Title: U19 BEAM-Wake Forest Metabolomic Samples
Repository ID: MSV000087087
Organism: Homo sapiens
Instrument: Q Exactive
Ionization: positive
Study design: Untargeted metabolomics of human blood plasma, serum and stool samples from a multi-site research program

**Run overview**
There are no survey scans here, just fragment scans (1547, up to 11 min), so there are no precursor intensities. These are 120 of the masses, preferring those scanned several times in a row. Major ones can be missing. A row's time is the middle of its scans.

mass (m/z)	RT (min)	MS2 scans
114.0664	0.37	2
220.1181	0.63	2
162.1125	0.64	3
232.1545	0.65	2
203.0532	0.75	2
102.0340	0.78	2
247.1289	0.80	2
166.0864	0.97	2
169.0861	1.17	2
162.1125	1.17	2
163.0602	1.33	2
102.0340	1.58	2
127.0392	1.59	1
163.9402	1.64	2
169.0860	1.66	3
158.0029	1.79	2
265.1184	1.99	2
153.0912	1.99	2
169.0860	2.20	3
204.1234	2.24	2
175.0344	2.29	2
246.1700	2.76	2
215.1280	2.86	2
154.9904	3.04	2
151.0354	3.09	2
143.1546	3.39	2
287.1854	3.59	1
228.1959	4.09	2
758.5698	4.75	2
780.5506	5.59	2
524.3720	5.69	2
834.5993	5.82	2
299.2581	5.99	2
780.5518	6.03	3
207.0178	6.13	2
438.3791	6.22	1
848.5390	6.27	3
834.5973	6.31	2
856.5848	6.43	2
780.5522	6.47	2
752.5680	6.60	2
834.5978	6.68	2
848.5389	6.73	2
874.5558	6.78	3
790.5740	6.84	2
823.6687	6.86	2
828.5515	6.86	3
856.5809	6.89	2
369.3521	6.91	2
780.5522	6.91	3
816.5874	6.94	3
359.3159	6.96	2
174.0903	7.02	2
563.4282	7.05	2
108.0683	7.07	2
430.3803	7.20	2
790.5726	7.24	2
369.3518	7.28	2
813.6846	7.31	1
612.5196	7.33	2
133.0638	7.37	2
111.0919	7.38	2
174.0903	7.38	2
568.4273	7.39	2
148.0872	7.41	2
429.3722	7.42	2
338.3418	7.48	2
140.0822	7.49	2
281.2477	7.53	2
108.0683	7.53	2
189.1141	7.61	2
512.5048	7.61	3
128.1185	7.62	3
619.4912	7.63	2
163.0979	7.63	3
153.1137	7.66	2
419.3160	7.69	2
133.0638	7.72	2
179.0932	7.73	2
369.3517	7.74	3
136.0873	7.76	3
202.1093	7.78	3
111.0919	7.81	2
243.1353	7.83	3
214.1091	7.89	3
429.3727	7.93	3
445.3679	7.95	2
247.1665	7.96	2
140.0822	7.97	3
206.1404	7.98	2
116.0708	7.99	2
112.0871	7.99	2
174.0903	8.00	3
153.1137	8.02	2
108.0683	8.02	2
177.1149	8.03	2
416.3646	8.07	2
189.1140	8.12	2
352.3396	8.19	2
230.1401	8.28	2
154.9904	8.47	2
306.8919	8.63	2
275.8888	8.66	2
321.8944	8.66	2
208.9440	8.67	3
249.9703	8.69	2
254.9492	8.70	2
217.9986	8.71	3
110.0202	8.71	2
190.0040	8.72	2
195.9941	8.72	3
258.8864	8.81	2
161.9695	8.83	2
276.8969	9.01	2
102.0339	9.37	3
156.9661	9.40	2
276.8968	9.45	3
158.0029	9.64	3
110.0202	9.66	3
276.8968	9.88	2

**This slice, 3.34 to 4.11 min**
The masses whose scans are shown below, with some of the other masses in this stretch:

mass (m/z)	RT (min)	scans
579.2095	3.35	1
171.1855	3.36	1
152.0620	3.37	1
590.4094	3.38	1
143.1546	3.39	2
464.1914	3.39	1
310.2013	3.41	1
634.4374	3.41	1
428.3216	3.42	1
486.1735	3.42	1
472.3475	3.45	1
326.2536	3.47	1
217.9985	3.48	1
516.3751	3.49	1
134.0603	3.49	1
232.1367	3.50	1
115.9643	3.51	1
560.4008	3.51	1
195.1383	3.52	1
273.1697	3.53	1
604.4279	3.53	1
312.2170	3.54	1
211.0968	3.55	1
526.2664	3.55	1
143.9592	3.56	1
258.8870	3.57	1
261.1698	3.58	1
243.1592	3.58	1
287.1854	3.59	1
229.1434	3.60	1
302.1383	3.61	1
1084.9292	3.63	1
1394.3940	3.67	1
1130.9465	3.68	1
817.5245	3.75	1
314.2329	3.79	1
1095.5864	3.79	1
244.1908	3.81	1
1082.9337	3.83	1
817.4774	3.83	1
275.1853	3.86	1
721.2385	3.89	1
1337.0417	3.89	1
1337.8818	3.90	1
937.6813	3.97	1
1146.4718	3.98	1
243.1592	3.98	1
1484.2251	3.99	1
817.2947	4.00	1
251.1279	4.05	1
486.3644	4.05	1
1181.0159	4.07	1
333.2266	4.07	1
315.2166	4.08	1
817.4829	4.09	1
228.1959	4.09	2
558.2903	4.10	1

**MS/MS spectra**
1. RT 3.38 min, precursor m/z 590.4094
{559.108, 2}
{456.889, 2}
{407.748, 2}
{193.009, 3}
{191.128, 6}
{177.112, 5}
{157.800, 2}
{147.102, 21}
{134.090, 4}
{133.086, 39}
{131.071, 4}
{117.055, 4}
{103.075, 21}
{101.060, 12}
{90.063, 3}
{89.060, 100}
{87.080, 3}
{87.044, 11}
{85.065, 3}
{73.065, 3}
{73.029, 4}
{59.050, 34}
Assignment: C27H60NO12+; most likely C27H56O12 as [M+NH4]+. No structure assigned.
Peaks:
- 59.050: C3H7O+
- 87.044: C4H7O2+
- 89.060: C4H9O2+
- 101.060: C5H9O2+
- 103.075: C5H11O2+
- 133.086: C6H13O3+
- 147.102: C7H15O3+
- 177.112: C8H17O4+
- 191.128: C9H19O4+

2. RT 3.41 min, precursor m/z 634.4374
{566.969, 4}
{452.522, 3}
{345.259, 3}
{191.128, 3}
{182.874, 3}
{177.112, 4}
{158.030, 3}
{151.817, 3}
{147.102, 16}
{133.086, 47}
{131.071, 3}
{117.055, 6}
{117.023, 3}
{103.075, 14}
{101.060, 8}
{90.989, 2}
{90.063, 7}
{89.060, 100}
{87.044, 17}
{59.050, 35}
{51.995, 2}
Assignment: C29H64NO13+; most likely C29H60O13 as [M+NH4]+. No structure assigned. Likely class: Organooxygen compounds.
Peaks:
- 59.050: C3H7O+
- 87.044: C4H7O2+
- 89.060: C4H9O2+
- 101.060: C5H9O2+
- 103.075: C5H11O2+
- 117.055: C5H9O3+
- 133.086: C6H13O3+
- 147.102: C7H15O3+
- 177.112: C8H17O4+

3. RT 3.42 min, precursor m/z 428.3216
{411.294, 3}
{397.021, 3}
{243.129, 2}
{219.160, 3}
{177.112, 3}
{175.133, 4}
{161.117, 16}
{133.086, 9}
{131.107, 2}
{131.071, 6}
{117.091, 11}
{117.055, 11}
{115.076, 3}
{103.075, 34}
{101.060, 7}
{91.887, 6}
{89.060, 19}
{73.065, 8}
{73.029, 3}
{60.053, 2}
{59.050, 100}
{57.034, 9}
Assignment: C20H46NO8+; most likely C20H42O8 as [M+NH4]+. No structure assigned.
Possible structures for C20H42O8 [M+NH4]+ (probability):
- 13% CC(O)COC(C)COC(C)COC(C)COC(C)COC(C)COCCO (in silico)
- 4% CC(CO)OCC(C)OCC(C)OCC(C)OCC(C)OCC(C)OCCO (in silico)
- 83% none of these
Peaks:
- 57.034: C3H5O+
- 59.050: C3H7O+
- 73.065: C4H9O+
- 89.060: C4H9O2+
- 101.060: C5H9O2+
- 103.075: C5H11O2+
- 117.055: C5H9O3+
- 117.091: C6H13O2+
- 131.071: C6H11O3+
- 133.086: C6H13O3+
- 161.117: C8H17O3+

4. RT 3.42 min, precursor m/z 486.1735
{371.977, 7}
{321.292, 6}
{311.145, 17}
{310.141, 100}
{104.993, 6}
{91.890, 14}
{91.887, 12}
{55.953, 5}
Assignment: C23H29NNaO9+; most likely C23H29NO9 as [M+Na]+. No structure assigned. Likely class: Organooxygen compounds. This ion alone may not settle the call.
Peaks:
- 310.141: C17H21NNaO3+ loss of C6H8O6

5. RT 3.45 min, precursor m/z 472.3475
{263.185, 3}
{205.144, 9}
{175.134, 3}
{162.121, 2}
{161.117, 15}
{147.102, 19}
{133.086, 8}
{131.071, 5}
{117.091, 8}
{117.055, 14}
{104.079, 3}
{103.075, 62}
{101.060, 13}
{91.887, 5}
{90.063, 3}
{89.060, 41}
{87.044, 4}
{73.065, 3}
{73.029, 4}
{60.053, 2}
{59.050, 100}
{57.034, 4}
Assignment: C22H50NO9+; most likely C22H46O9 as [M+NH4]+. No structure assigned.
Peaks:
- 57.034: C3H5O+
- 59.050: C3H7O+
- 73.029: C3H5O2+
- 89.060: C4H9O2+
- 101.060: C5H9O2+
- 103.075: C5H11O2+
- 117.055: C5H9O3+
- 117.091: C6H13O2+
- 131.071: C6H11O3+
- 133.086: C6H13O3+
- 147.102: C7H15O3+
- 161.117: C8H17O3+
- 205.144: C10H21O4+

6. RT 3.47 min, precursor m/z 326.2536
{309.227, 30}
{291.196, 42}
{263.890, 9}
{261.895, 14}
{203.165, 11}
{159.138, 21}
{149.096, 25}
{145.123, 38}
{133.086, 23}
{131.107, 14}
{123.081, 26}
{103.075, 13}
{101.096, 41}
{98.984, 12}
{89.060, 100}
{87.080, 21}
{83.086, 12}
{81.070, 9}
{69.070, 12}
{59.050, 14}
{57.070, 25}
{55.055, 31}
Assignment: C15H36NO6+; most likely C15H32O6 as [M+NH4]+. No structure assigned. Likely class: Organooxygen compounds.
Possible structures for C15H32O6 [M+NH4]+ (probability):
- 12% CCCCOCCOCCCOCCOCCOCCO (in silico)
- 88% none of these
Peaks:
- 55.055: C4H7+
- 57.070: C4H9+
- 59.050: C3H7O+
- 69.070: C5H9+
- 81.070: C6H9+
- 83.086: C6H11+
- 87.080: C5H11O+
- 89.060: C4H9O2+
- 101.096: C6H13O+
- 103.075: C5H11O2+
- 123.081: C8H11O+
- 131.107: C7H15O2+
- 133.086: C6H13O3+
- 145.123: C8H17O2+
- 149.096: C10H13O+
- 159.138: C9H19O2+
- 309.227: C15H33O6+ loss of NH3

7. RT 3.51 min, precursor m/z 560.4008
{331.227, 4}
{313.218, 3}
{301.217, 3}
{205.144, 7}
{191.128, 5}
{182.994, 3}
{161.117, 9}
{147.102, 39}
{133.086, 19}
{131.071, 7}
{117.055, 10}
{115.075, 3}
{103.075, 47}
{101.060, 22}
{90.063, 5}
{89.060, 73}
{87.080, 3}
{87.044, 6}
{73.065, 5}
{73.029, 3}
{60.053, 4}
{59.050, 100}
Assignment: C26H58NO11+; most likely C26H54O11 as [M+NH4]+. No structure assigned. Likely class: Organooxygen compounds.
Peaks:
- 59.050: C3H7O+
- 73.065: C4H9O+
- 87.044: C4H7O2+
- 89.060: C4H9O2+
- 101.060: C5H9O2+
- 103.075: C5H11O2+
- 117.055: C5H9O3+
- 131.071: C6H11O3+
- 133.086: C6H13O3+
- 147.102: C7H15O3+
- 161.117: C8H17O3+
- 191.128: C9H19O4+
- 205.144: C10H21O4+

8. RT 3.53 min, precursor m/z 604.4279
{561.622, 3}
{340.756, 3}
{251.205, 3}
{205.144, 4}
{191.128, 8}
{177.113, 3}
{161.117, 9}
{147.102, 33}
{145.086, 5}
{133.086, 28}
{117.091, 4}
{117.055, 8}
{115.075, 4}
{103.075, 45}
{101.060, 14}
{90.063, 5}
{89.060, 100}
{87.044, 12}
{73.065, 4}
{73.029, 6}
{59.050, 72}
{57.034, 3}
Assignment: C28H62NO12+; most likely C28H58O12 as [M+NH4]+. No structure assigned.
Peaks:
- 59.050: C3H7O+
- 73.029: C3H5O2+
- 73.065: C4H9O+
- 87.044: C4H7O2+
- 89.060: C4H9O2+
- 101.060: C5H9O2+
- 103.075: C5H11O2+
- 115.075: C6H11O2+
- 117.055: C5H9O3+
- 117.091: C6H13O2+
- 133.086: C6H13O3+
- 145.086: C7H13O3+
- 147.102: C7H15O3+
- 161.117: C8H17O3+
- 191.128: C9H19O4+
- 205.144: C10H21O4+

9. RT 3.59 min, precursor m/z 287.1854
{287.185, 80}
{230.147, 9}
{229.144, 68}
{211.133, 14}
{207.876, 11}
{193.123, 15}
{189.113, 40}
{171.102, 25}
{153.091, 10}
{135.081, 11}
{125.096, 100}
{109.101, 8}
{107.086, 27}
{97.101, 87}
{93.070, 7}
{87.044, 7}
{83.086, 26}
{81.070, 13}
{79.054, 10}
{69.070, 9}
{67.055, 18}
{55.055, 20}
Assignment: Tentative composition C15H27O5+.
Peaks:
- 55.055: C4H7+
- 67.055: C5H7+
- 69.070: C5H9+
- 79.054: C6H7+
- 81.070: C6H9+
- 83.086: C6H11+
- 87.044: C4H7O2+
- 93.070: C7H9+ loss of C8H18O5
- 97.101: C7H13+ loss of C8H14O5
- 107.086: C8H11+ loss of C7H16O5
- 109.101: C8H13+ loss of C7H14O5
- 125.096: C8H13O+ loss of C7H14O4
- 135.081: C9H11O+
- 153.091: C9H13O2+ loss of C6H14O3
- 171.102: C9H15O3+ loss of C6H12O2
- 189.113: C9H17O4+ loss of C6H10O
- 193.123: C12H17O2+
- 211.133: C12H19O3+ loss of C3H8O2
- 229.144: C12H21O4+ loss of C3H6O
- 287.185: precursor

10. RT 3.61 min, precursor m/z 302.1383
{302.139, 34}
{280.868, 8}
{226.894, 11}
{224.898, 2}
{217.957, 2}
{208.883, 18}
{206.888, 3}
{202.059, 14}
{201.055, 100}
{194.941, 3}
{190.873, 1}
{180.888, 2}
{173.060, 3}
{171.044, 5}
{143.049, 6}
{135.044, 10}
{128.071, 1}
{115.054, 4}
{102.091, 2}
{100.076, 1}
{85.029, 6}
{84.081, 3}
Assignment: Composition C17H20NO4+; not identified further.
Peaks:
- 85.029: C4H5O2+
- 115.054: C9H7+ loss of C8H13NO4
- 135.044: C8H7O2+ loss of C9H13NO2
- 143.049: C10H7O+ loss of C7H13NO3
- 171.044: C11H7O2+ loss of C6H13NO2
- 201.055: C12H9O3+ loss of C5H11NO
- 302.139: precursor

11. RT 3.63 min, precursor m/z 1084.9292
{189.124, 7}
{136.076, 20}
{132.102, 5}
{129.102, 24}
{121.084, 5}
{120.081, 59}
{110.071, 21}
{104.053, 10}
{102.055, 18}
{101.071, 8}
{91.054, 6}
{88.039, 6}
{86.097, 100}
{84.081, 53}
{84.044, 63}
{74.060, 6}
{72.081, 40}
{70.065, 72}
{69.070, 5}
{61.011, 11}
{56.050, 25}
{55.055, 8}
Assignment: Low-mass fragments fit 136.076 C8H10NO+, 132.102 C6H14NO2+, 129.102 C6H13N2O+, 120.081 C8H10N+, 110.071 C5H8N3+, 102.055 C4H8NO2+, 101.071 C4H9N2O+, 91.054 C7H7+, 88.039 C3H6NO2+, 86.097 C5H12N+, 84.081 C5H10N+, 84.044 C4H6NO+, 74.060 C3H8NO+, 72.081 C4H10N+, 70.065 C4H8N+, 56.050 C3H6N+, 55.055 C4H7+.

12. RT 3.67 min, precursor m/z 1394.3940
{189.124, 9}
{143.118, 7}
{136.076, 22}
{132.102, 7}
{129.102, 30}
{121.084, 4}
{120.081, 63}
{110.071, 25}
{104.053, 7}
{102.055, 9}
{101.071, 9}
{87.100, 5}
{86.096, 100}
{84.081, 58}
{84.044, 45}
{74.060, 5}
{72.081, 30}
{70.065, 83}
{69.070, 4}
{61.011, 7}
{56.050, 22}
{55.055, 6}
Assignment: Low-mass fragments fit 143.118 C7H15N2O+, 136.076 C8H10NO+, 132.102 C6H14NO2+, 129.102 C6H13N2O+, 120.081 C8H10N+, 110.071 C5H8N3+, 102.055 C4H8NO2+, 101.071 C4H9N2O+, 86.096 C5H12N+, 84.081 C5H10N+, 84.044 C4H6NO+, 72.081 C4H10N+, 70.065 C4H8N+, 56.050 C3H6N+, 55.055 C4H7+.

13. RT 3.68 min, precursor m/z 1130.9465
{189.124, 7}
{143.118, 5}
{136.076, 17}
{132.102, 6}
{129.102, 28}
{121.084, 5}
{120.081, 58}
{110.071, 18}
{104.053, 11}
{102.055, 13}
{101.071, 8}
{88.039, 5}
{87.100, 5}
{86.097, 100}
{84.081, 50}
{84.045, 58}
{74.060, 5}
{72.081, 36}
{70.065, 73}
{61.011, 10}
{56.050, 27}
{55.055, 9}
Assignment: Low-mass fragments fit 143.118 C7H15N2O+, 136.076 C8H10NO+, 132.102 C6H14NO2+, 129.102 C6H13N2O+, 120.081 C8H10N+, 110.071 C5H8N3+, 102.055 C4H8NO2+, 101.071 C4H9N2O+, 88.039 C3H6NO2+, 86.097 C5H12N+, 84.081 C5H10N+, 84.045 C4H6NO+, 72.081 C4H10N+, 70.065 C4H8N+, 56.050 C3H6N+, 55.055 C4H7+.

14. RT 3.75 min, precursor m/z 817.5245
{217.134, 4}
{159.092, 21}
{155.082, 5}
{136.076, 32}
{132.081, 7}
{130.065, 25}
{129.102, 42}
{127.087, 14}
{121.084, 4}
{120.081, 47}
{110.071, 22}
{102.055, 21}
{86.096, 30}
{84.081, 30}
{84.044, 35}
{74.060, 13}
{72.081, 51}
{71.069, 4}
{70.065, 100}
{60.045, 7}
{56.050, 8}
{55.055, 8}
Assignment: Low-mass fragments fit 159.092 C10H11N2+, 155.082 C7H11N2O2+, 136.076 C8H10NO+, 132.081 C9H10N+, 130.065 C9H8N+, 129.102 C6H13N2O+, 127.087 C6H11N2O+, 120.081 C8H10N+, 110.071 C5H8N3+, 102.055 C4H8NO2+, 86.096 C5H12N+, 84.081 C5H10N+, 84.044 C4H6NO+, 74.060 C3H8NO+, 72.081 C4H10N+, 70.065 C4H8N+, 60.045 C2H6NO+, 56.050 C3H6N+, 55.055 C4H7+.

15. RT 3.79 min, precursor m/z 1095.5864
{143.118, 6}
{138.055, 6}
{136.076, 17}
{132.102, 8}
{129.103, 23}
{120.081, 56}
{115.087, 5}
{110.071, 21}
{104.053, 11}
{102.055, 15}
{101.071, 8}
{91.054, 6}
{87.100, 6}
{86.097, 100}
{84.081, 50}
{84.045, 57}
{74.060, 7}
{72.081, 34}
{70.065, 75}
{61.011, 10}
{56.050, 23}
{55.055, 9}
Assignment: Low-mass fragments fit 143.118 C7H15N2O+, 138.055 C7H8NO2+, 136.076 C8H10NO+, 132.102 C6H14NO2+, 129.103 C6H13N2O+, 120.081 C8H10N+, 115.087 C5H11N2O+, 110.071 C5H8N3+, 102.055 C4H8NO2+, 101.071 C4H9N2O+, 91.054 C7H7+, 86.097 C5H12N+, 84.081 C5H10N+, 84.045 C4H6NO+, 74.060 C3H8NO+, 72.081 C4H10N+, 70.065 C4H8N+, 56.050 C3H6N+, 55.055 C4H7+.

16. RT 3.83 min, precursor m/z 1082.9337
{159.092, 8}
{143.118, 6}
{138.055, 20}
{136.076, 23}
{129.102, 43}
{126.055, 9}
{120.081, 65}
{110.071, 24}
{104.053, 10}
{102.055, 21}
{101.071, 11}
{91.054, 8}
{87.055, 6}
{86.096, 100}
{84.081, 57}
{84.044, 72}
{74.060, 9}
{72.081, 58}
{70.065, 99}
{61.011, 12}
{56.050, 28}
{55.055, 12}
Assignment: Low-mass fragments fit 159.092 C10H11N2+, 143.118 C7H15N2O+, 138.055 C7H8NO2+, 136.076 C8H10NO+, 129.102 C6H13N2O+, 126.055 C6H8NO2+, 120.081 C8H10N+, 110.071 C5H8N3+, 102.055 C4H8NO2+, 101.071 C4H9N2O+, 91.054 C7H7+, 87.055 C3H7N2O+, 86.096 C5H12N+, 84.081 C5H10N+, 84.044 C4H6NO+, 74.060 C3H8NO+, 72.081 C4H10N+, 70.065 C4H8N+, 56.050 C3H6N+, 55.055 C4H7+.

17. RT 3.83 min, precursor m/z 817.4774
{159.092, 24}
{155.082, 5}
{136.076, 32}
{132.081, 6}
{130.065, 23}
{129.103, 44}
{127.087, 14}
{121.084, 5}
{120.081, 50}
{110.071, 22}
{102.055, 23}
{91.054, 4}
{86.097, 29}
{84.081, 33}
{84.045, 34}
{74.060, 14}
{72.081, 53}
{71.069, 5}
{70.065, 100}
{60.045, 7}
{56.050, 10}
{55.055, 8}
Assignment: Low-mass fragments fit 159.092 C10H11N2+, 155.082 C7H11N2O2+, 136.076 C8H10NO+, 132.081 C9H10N+, 130.065 C9H8N+, 129.103 C6H13N2O+, 127.087 C6H11N2O+, 120.081 C8H10N+, 110.071 C5H8N3+, 102.055 C4H8NO2+, 86.097 C5H12N+, 84.081 C5H10N+, 84.045 C4H6NO+, 74.060 C3H8NO+, 72.081 C4H10N+, 70.065 C4H8N+, 60.045 C2H6NO+, 56.050 C3H6N+, 55.055 C4H7+.

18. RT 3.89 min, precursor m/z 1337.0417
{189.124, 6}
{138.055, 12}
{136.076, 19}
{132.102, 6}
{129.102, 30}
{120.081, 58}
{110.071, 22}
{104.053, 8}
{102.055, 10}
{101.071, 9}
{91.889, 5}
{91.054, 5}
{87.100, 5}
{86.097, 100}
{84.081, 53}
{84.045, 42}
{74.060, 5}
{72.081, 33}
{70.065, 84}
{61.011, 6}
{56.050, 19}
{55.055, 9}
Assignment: Low-mass fragments fit 138.055 C7H8NO2+, 136.076 C8H10NO+, 132.102 C6H14NO2+, 129.102 C6H13N2O+, 120.081 C8H10N+, 110.071 C5H8N3+, 102.055 C4H8NO2+, 101.071 C4H9N2O+, 91.054 C7H7+, 86.097 C5H12N+, 84.081 C5H10N+, 84.045 C4H6NO+, 74.060 C3H8NO+, 72.081 C4H10N+, 70.065 C4H8N+, 56.050 C3H6N+, 55.055 C4H7+.

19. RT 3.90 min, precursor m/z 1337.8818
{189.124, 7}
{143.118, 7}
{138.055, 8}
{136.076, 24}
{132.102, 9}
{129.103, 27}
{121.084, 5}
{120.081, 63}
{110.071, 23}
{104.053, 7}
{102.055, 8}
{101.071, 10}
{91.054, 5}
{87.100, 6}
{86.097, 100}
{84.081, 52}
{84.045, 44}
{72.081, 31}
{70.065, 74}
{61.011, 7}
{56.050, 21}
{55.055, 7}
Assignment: Low-mass fragments fit 143.118 C7H15N2O+, 138.055 C7H8NO2+, 136.076 C8H10NO+, 132.102 C6H14NO2+, 129.103 C6H13N2O+, 120.081 C8H10N+, 110.071 C5H8N3+, 102.055 C4H8NO2+, 101.071 C4H9N2O+, 86.097 C5H12N+, 84.081 C5H10N+, 84.045 C4H6NO+, 72.081 C4H10N+, 70.065 C4H8N+, 56.050 C3H6N+, 55.055 C4H7+.

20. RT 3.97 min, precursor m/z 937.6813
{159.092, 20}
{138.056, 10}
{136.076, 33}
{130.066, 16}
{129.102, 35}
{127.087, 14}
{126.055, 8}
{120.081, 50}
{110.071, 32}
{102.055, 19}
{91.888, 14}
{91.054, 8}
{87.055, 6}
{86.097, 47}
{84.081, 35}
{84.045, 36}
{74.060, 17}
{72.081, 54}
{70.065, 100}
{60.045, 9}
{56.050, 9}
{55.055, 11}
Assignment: Low-mass fragments fit 159.092 C10H11N2+, 138.056 C7H8NO2+, 136.076 C8H10NO+, 130.066 C9H8N+, 129.102 C6H13N2O+, 127.087 C6H11N2O+, 126.055 C6H8NO2+, 120.081 C8H10N+, 110.071 C5H8N3+, 102.055 C4H8NO2+, 91.054 C7H7+, 87.055 C3H7N2O+, 86.097 C5H12N+, 84.081 C5H10N+, 84.045 C4H6NO+, 74.060 C3H8NO+, 72.081 C4H10N+, 70.065 C4H8N+.

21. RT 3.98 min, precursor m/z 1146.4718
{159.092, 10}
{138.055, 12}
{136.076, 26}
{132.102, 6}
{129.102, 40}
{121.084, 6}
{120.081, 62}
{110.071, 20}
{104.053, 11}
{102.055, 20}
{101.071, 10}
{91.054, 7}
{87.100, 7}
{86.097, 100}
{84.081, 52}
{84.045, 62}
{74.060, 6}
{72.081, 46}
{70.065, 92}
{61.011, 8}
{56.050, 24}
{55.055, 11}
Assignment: Low-mass fragments fit 159.092 C10H11N2+, 138.055 C7H8NO2+, 136.076 C8H10NO+, 132.102 C6H14NO2+, 129.102 C6H13N2O+, 120.081 C8H10N+, 110.071 C5H8N3+, 102.055 C4H8NO2+, 101.071 C4H9N2O+, 91.054 C7H7+, 86.097 C5H12N+, 84.081 C5H10N+, 84.045 C4H6NO+, 74.060 C3H8NO+, 72.081 C4H10N+, 70.065 C4H8N+, 56.050 C3H6N+, 55.055 C4H7+.

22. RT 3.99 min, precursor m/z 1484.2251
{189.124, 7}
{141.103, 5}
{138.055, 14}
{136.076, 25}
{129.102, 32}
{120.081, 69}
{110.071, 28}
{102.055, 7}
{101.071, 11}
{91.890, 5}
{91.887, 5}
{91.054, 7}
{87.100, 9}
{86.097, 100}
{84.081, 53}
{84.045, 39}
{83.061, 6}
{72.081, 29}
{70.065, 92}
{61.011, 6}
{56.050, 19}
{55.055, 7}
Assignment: Low-mass fragments fit 141.103 C7H13N2O+, 138.055 C7H8NO2+, 136.076 C8H10NO+, 129.102 C6H13N2O+, 120.081 C8H10N+, 110.071 C5H8N3+, 102.055 C4H8NO2+, 101.071 C4H9N2O+, 91.054 C7H7+, 86.097 C5H12N+, 84.081 C5H10N+, 84.045 C4H6NO+, 83.061 C4H7N2+, 72.081 C4H10N+, 70.065 C4H8N+, 56.050 C3H6N+, 55.055 C4H7+.

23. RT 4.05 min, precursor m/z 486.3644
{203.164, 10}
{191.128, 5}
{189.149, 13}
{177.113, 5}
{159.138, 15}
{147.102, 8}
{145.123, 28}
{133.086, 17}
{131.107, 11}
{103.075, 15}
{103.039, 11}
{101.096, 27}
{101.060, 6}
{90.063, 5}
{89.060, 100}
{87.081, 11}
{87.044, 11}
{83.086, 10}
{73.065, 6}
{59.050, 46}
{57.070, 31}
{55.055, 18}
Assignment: C23H52NO9+; most likely C23H48O9 as [M+NH4]+. No structure assigned. Likely class: Organooxygen compounds.
Peaks:
- 55.055: C4H7+
- 57.070: C4H9+
- 59.050: C3H7O+
- 73.065: C4H9O+
- 83.086: C6H11+
- 87.044: C4H7O2+
- 87.081: C5H11O+
- 89.060: C4H9O2+
- 101.060: C5H9O2+
- 101.096: C6H13O+
- 103.039: C4H7O3+
- 103.075: C5H11O2+
- 131.107: C7H15O2+
- 133.086: C6H13O3+
- 145.123: C8H17O2+
- 147.102: C7H15O3+
- 159.138: C9H19O2+
- 177.113: C8H17O4+
- 189.149: C10H21O3+
- 191.128: C9H19O4+
- 203.164: C11H23O3+

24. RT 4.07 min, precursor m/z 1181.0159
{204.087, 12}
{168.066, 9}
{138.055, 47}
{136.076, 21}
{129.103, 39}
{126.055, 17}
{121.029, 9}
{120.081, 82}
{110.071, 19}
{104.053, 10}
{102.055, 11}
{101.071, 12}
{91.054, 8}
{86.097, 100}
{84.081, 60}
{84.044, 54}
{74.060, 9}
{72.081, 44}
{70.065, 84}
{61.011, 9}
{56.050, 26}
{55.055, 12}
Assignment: Low-mass fragments fit 168.066 C8H10NO3+, 138.055 C7H8NO2+, 136.076 C8H10NO+, 129.103 C6H13N2O+, 126.055 C6H8NO2+, 120.081 C8H10N+, 110.071 C5H8N3+, 102.055 C4H8NO2+, 101.071 C4H9N2O+, 91.054 C7H7+, 86.097 C5H12N+, 84.081 C5H10N+, 84.044 C4H6NO+, 74.060 C3H8NO+, 72.081 C4H10N+, 70.065 C4H8N+, 56.050 C3H6N+, 55.055 C4H7+.

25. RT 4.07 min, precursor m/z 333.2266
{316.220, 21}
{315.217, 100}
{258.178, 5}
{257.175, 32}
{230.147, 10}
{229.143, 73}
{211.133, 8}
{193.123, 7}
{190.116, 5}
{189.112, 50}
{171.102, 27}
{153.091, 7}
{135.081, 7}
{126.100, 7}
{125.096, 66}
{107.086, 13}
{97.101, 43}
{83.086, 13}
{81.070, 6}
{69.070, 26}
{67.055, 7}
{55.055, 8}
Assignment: C17H33O6+; most likely C17H32O6 as [M+H]+. No structure assigned.
Peaks:
- 55.055: C4H7+
- 67.055: C5H7+
- 69.070: C5H9+
- 81.070: C6H9+
- 83.086: C6H11+
- 97.101: C7H13+
- 107.086: C8H11+
- 125.096: C8H13O+
- 135.081: C9H11O+
- 153.091: C9H13O2+
- 171.102: C9H15O3+ loss of C8H18O3
- 189.112: C9H17O4+ loss of C8H16O2
- 229.143: C12H21O4+ loss of C5H12O2
- 257.175: C14H25O4+ loss of C3H8O2
- 315.217: C17H31O5+ loss of H2O

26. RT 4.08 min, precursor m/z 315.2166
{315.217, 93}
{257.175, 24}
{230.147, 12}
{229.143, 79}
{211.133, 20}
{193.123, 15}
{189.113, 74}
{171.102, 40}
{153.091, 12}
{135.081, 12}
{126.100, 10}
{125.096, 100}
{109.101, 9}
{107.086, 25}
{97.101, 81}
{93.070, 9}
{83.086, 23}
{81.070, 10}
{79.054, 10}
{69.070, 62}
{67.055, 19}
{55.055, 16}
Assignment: Appears at about the same time as scan 25, and together they fit one molecule, C17H32O6, as [M+H]+ there and [M+H-H2O]+ here. That would make the ion C17H31O5+.
Peaks:
- 55.055: C4H7+
- 67.055: C5H7+
- 69.070: C5H9+
- 79.054: C6H7+
- 81.070: C6H9+
- 83.086: C6H11+
- 93.070: C7H9+
- 97.101: C7H13+
- 107.086: C8H11+
- 109.101: C8H13+
- 125.096: C8H13O+ loss of C9H18O4
- 135.081: C9H11O+
- 153.091: C9H13O2+ loss of C8H18O3
- 171.102: C9H15O3+ loss of C8H16O2
- 189.113: C9H17O4+ loss of C8H14O
- 211.133: C12H19O3+ loss of C5H12O2
- 229.143: C12H21O4+ loss of C5H10O
- 257.175: C14H25O4+ loss of C3H6O
- 315.217: precursor

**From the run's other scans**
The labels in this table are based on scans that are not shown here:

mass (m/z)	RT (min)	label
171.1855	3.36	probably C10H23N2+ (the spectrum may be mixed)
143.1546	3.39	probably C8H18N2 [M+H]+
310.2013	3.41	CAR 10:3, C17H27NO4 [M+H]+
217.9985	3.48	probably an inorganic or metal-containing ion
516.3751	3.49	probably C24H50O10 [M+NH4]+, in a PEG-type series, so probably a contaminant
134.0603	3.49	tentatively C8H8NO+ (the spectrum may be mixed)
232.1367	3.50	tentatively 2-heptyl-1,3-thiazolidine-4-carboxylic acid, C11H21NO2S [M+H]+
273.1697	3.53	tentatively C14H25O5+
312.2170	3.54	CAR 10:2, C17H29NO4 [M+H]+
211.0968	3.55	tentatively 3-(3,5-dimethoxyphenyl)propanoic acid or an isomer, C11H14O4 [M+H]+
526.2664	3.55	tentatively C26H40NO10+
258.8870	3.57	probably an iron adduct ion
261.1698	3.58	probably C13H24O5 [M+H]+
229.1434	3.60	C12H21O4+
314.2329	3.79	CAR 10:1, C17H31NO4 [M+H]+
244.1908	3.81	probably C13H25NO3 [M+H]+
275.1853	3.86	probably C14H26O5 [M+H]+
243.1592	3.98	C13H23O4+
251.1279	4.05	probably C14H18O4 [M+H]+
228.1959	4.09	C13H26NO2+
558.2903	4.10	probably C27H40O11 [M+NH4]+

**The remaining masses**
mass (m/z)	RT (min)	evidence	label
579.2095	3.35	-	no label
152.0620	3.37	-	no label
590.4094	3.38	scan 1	probably C27H56O12 [M+NH4]+
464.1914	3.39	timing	probably [M+H]+ of the molecule that gives 486.1735 (C23H29NO9)
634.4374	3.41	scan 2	probably C29H60O13 [M+NH4]+
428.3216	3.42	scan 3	probably C20H42O8 [M+NH4]+, in a PEG-type series, so probably a contaminant
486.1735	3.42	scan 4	probably C23H29NO9 [M+Na]+
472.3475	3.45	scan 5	probably C22H46O9 [M+NH4]+, in a PEG-type series, so probably a contaminant
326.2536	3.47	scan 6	probably C15H32O6 [M+NH4]+
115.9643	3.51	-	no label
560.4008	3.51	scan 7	probably C26H54O11 [M+NH4]+, in a PEG-type series, so probably a contaminant
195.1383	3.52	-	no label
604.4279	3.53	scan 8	probably C28H58O12 [M+NH4]+, in a PEG-type series, so probably a contaminant
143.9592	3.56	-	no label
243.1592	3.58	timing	probably [M+H-H2O]+ of the molecule that gives 261.1698 (C13H24O5)
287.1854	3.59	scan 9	tentatively C15H27O5+
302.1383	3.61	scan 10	C17H20NO4+
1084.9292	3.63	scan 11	no label
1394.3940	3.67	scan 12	no label
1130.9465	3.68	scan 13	no label
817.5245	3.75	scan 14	no label
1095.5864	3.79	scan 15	no label
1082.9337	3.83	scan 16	no label
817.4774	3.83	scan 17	no label
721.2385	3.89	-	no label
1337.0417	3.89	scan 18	no label
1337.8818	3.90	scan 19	no label
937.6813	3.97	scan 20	no label
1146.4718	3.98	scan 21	no label
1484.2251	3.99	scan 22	no label
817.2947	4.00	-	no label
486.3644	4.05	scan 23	probably C23H48O9 [M+NH4]+
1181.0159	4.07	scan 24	no label
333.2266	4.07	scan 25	probably C17H32O6 [M+H]+
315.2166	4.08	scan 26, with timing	probably [M+H-H2O]+ of the molecule that gives 333.2266 (C17H32O6)
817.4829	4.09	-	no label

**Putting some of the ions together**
- At 3.42 min, 2 masses probably come from one molecule, C23H29NO9: 486.1735 [M+Na]+ and 464.1914 [M+H]+.
- At 3.58 min, 2 masses probably come from one molecule, C13H24O5: 261.1698 [M+H]+ and 243.1592 [M+H-H2O]+.
- At 4.07 min, 2 masses probably come from one molecule, C17H32O6: 333.2266 [M+H]+ and 315.2166 [M+H-H2O]+.